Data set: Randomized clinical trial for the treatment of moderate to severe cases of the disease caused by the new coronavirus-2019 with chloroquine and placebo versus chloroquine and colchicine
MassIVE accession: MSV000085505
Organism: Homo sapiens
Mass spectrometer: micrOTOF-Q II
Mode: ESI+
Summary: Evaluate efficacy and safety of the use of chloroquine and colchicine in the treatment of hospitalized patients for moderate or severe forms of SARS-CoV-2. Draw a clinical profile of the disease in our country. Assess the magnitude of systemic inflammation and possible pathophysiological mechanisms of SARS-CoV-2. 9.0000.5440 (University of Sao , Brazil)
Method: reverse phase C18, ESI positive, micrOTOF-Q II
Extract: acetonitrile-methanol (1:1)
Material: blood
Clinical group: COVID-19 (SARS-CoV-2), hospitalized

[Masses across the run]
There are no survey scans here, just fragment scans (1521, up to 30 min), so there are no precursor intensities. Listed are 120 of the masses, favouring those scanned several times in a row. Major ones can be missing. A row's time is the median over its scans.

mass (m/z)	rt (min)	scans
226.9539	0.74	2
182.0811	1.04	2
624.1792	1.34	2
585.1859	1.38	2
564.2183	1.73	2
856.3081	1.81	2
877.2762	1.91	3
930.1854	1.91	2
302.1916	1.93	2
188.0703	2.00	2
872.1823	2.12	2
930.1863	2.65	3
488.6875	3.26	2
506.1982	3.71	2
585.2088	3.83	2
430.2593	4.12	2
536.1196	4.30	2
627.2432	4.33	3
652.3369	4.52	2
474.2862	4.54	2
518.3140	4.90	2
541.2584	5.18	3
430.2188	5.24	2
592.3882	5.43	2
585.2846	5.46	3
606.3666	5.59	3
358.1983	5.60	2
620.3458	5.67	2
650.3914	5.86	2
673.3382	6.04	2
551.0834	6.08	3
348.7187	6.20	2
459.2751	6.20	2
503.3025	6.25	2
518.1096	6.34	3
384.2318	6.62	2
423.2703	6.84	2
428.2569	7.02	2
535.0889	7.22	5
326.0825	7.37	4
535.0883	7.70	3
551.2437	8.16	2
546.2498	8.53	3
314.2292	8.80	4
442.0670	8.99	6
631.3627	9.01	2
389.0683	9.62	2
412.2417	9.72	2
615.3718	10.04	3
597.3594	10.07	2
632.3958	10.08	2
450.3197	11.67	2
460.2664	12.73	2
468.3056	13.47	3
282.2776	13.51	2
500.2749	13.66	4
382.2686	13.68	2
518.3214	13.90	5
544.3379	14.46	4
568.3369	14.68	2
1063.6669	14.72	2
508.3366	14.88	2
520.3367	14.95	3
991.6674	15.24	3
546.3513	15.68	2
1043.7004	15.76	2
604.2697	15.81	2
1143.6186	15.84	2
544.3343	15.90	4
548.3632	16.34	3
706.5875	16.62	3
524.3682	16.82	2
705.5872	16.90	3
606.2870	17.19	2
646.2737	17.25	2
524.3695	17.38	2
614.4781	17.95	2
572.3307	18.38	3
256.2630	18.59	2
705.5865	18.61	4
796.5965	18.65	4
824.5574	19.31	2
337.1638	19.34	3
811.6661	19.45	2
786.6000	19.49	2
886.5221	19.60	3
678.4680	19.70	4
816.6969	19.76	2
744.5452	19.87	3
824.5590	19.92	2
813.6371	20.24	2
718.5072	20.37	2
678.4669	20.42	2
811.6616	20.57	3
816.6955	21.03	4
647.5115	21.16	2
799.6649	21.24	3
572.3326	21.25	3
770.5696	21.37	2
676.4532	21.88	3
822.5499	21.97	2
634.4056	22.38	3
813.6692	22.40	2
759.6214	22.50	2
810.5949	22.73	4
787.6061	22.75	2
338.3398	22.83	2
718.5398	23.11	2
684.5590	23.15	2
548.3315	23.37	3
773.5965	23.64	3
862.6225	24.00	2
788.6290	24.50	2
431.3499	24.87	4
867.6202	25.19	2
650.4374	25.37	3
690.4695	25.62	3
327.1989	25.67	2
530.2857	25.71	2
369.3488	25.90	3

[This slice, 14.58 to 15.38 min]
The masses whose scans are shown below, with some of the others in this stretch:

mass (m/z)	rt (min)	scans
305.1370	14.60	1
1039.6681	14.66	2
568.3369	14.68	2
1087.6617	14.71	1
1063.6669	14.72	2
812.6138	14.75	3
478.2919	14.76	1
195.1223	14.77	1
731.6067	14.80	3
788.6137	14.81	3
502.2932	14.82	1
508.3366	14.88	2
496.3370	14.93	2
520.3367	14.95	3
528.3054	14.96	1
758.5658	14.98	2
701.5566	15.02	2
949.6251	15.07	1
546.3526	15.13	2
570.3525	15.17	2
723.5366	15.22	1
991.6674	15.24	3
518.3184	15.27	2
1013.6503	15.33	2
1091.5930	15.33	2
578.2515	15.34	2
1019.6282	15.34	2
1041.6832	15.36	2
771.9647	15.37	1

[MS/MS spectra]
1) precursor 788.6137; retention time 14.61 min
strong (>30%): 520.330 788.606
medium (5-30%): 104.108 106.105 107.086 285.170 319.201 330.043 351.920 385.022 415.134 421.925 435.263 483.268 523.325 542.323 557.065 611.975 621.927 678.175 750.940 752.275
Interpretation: Best ion formula, uncertain: C44H87NO8P+. Some main peaks are unassigned, so the spectrum may be mixed.

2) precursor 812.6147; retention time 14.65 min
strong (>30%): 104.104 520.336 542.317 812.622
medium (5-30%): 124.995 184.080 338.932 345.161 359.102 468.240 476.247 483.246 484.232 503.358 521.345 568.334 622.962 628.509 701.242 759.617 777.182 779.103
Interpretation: A weak lead: PC 38:3, C46H86NO8P, [M+H]+.

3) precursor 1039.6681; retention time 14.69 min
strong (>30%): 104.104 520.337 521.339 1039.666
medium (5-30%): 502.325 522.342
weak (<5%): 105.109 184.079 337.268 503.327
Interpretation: Composition C52H101N2O14P2+; not identified further. This ion alone may not settle the call. Some main peaks are unassigned, so the spectrum may be mixed.

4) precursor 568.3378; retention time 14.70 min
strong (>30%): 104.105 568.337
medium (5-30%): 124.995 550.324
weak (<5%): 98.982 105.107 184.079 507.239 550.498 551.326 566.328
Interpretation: Composition C30H51NO7P+; not identified further. A better scan would help confirm this.

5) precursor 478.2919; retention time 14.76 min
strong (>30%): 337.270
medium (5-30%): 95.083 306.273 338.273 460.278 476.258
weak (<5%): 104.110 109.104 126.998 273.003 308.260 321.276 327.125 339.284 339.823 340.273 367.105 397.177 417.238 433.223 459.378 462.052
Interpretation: Fragments are those of a lysophosphatidylethanolamine. Mass fits LPE 18:2, C23H44NO7P, as [M+H]+.
Peaks:
337.270: C21H37O3+ (C2H8NO4P lost)
460.278: C23H43NO6P+ (H2O lost)

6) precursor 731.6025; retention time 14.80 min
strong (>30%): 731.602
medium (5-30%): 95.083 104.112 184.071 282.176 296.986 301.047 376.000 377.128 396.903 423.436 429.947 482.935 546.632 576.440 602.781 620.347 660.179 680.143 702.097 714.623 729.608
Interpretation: sphingomyelin; SM 36:1;O2; C41H83N2O6P; [M+H]+. Sum composition; the individual chains are not resolved.
Peaks:
576.440: C31H63NO6P+ (C10H21N lost)
731.602: precursor

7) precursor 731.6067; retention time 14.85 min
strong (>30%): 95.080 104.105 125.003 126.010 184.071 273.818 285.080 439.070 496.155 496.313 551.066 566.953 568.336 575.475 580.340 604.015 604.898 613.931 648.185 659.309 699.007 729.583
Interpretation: Best ion formula, uncertain: C41H84N2O6P+.

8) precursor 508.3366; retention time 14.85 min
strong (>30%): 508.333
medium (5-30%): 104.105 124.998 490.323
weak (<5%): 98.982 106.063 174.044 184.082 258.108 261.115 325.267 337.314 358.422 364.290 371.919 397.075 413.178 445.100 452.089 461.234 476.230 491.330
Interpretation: A weak lead: LPC 17:1, C25H50NO7P, [M+H]+. (p = 0.57).
Peaks:
104.105: C5H14NO+
124.998: C2H6O4P+
258.108: C8H21NO6P+
490.323: C25H49NO6P+ (H2O lost)
508.333: precursor

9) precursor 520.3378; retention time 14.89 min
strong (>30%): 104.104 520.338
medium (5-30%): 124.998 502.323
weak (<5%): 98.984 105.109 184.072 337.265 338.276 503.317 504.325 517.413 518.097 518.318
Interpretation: Composition C26H51NO7P+; not identified further.

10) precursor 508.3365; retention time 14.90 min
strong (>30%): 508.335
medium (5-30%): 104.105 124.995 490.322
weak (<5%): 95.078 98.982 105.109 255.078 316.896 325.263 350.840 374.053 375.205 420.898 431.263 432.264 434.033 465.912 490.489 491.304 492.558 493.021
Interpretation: A weak lead: LPC 17:1, C25H50NO7P, [M+H]+.

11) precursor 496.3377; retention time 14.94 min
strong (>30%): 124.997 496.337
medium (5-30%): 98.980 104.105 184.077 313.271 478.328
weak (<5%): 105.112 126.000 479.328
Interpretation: Composition C24H51NO7P+; not identified further.

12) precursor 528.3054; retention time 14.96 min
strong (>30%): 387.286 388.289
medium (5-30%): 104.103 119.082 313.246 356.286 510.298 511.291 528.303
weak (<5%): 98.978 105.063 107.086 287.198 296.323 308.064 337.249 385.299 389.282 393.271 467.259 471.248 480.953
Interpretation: [M+H]+ of LPE 22:5, C27H46NO7P (rule-based lipid annotation).
Peaks:
387.286: C25H39O3+ (C2H8NO4P lost)
471.248: C24H40O7P+ (C3H7N lost)
510.298: C27H45NO6P+ (H2O lost)
528.303: precursor

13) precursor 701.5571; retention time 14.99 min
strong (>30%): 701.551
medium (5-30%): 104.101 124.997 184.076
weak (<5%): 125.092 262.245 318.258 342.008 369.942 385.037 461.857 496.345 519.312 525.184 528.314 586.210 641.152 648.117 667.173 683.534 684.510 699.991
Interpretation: Probably SM 34:2;O2, C39H77N2O6P, as [M+H]+.

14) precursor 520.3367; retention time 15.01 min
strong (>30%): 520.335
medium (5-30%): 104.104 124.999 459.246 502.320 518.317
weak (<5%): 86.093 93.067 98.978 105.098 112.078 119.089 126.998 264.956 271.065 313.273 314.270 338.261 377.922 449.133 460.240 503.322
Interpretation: Composition C26H51NO7P+; not identified further.

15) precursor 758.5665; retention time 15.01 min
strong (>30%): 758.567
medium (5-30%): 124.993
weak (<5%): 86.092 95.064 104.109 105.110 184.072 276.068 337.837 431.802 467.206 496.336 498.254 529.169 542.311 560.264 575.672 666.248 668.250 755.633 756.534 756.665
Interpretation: Fragments are those of a phosphatidylcholine. Mass fits PC 34:2, C42H80NO8P, as [M+H]+.
Peaks:
184.072: C5H15NO4P+
496.336: C24H51NO7P+
758.567: precursor

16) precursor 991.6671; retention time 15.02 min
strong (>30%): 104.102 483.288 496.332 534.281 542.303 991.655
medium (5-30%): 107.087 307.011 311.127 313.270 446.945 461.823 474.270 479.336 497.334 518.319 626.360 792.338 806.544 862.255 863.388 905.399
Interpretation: Best ion formula, uncertain: C48H101N2O14P2+. This ion alone may not settle the call.

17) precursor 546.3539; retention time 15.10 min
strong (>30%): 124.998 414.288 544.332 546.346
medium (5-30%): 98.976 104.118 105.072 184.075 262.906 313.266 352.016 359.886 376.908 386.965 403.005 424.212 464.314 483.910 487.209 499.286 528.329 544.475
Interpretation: By mass alone: 104.118 C4H14N3+. Tentative formulas, best first: C30H48N3O6+, score 0.12. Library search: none.

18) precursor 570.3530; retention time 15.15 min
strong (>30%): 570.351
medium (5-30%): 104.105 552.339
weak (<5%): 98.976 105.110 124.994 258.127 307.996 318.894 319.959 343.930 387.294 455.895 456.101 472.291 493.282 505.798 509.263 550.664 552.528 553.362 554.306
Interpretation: A weak lead: LPC 22:5, C30H52NO7P, [M+H]+. (p = 0.57).
Peaks:
104.105: C5H14NO+
552.339: C30H51NO6P+ (H2O lost)
570.351: precursor

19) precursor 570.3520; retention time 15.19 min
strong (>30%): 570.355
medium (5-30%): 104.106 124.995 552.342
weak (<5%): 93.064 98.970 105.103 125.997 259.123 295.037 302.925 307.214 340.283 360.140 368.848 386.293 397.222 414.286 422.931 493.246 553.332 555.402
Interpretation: A weak lead: LPC 22:5, C30H52NO7P, [M+H]+. (p = 0.57).
Peaks:
104.106: C5H14NO+
340.283: C20H38NO3+
552.342: C30H51NO6P+ (H2O lost)
553.332: C30H50O7P+ (NH3 lost)
570.355: precursor

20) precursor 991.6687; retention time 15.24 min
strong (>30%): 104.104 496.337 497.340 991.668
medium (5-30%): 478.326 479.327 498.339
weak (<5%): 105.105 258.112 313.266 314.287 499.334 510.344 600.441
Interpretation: Composition C48H101N2O14P2+; not identified further. (p = 0.98) Class: Glycerophospholipids.

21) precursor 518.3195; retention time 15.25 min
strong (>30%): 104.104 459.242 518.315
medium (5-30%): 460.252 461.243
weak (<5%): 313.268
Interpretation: Probably LPC 16:0, C24H50NO7P, as [M+Na]+. A better scan would help confirm this. (p = 0.71).
Peaks:
459.242: C21H41NaO7P+ (C3H9N lost)
518.315: precursor

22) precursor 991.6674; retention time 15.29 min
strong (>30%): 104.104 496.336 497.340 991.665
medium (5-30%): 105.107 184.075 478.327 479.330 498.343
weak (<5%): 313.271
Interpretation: Appears at about the same time as scan 21, and the two masses fit one molecule, C24H50NO7P, as [M+Na]+ there and [2M+H]+ here. That would make the ion C48H101N2O14P2+.

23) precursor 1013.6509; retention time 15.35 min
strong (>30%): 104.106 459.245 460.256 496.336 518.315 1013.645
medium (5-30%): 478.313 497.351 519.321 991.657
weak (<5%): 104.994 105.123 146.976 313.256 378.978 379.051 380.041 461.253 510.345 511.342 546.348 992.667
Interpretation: Appears at about the same time as scan 21, and together they fit one molecule, C24H50NO7P, as [M+Na]+ there and [2M+Na]+ here. That would make the ion C48H100N2NaO14P2+.
Peaks:
104.106: C5H14NO+
1013.645: precursor

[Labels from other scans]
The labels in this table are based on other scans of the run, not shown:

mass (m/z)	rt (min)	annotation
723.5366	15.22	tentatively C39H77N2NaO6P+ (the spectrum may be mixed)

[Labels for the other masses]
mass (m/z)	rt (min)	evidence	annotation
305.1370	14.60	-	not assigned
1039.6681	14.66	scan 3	probably C52H101N2O14P2+ (the spectrum may be mixed)
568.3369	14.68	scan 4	probably C30H51NO7P+
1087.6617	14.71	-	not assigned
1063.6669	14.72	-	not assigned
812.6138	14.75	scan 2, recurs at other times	tentatively PC 38:3, C46H86NO8P [M+H]+ (perhaps background, or a peak's tail)
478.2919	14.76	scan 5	LPE 18:2, C23H44NO7P [M+H]+
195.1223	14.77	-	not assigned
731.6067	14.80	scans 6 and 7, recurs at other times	SM 36:1;O2, C41H83N2O6P [M+H]+ (perhaps background, or a peak's tail)
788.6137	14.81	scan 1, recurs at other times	tentatively C44H87NO8P+ (the spectrum may be mixed) (perhaps background, or a peak's tail)
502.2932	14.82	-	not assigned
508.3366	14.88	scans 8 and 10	tentatively LPC 17:1, C25H50NO7P [M+H]+, often an added standard
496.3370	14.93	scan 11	probably C24H51NO7P+
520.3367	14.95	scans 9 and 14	probably C26H51NO7P+
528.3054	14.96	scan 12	LPE 22:5, C27H46NO7P [M+H]+
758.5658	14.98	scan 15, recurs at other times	PC 34:2, C42H80NO8P [M+H]+ (perhaps background, or a peak's tail)
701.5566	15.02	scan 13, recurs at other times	likely SM 34:2;O2, C39H77N2O6P [M+H]+ (perhaps background, or a peak's tail)
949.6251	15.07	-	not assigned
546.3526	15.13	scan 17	not assigned
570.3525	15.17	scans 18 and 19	tentatively LPC 22:5, C30H52NO7P [M+H]+
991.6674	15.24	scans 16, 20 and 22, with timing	probably [2M+H]+ of the molecule that gives 518.3184 (likely LPC 16:0)
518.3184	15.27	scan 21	likely LPC 16:0, C24H50NO7P [M+Na]+
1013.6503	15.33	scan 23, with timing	probably [2M+Na]+ of the molecule that gives 518.3184 (likely LPC 16:0)
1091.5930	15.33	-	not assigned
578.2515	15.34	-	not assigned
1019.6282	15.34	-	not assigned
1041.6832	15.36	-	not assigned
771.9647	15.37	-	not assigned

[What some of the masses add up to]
- At 15.27 min, 3 masses probably come from one molecule, likely LPC 16:0 (C24H50NO7P): 518.3184 [M+Na]+, 991.6674 [2M+H]+ and 1013.6503 [2M+Na]+.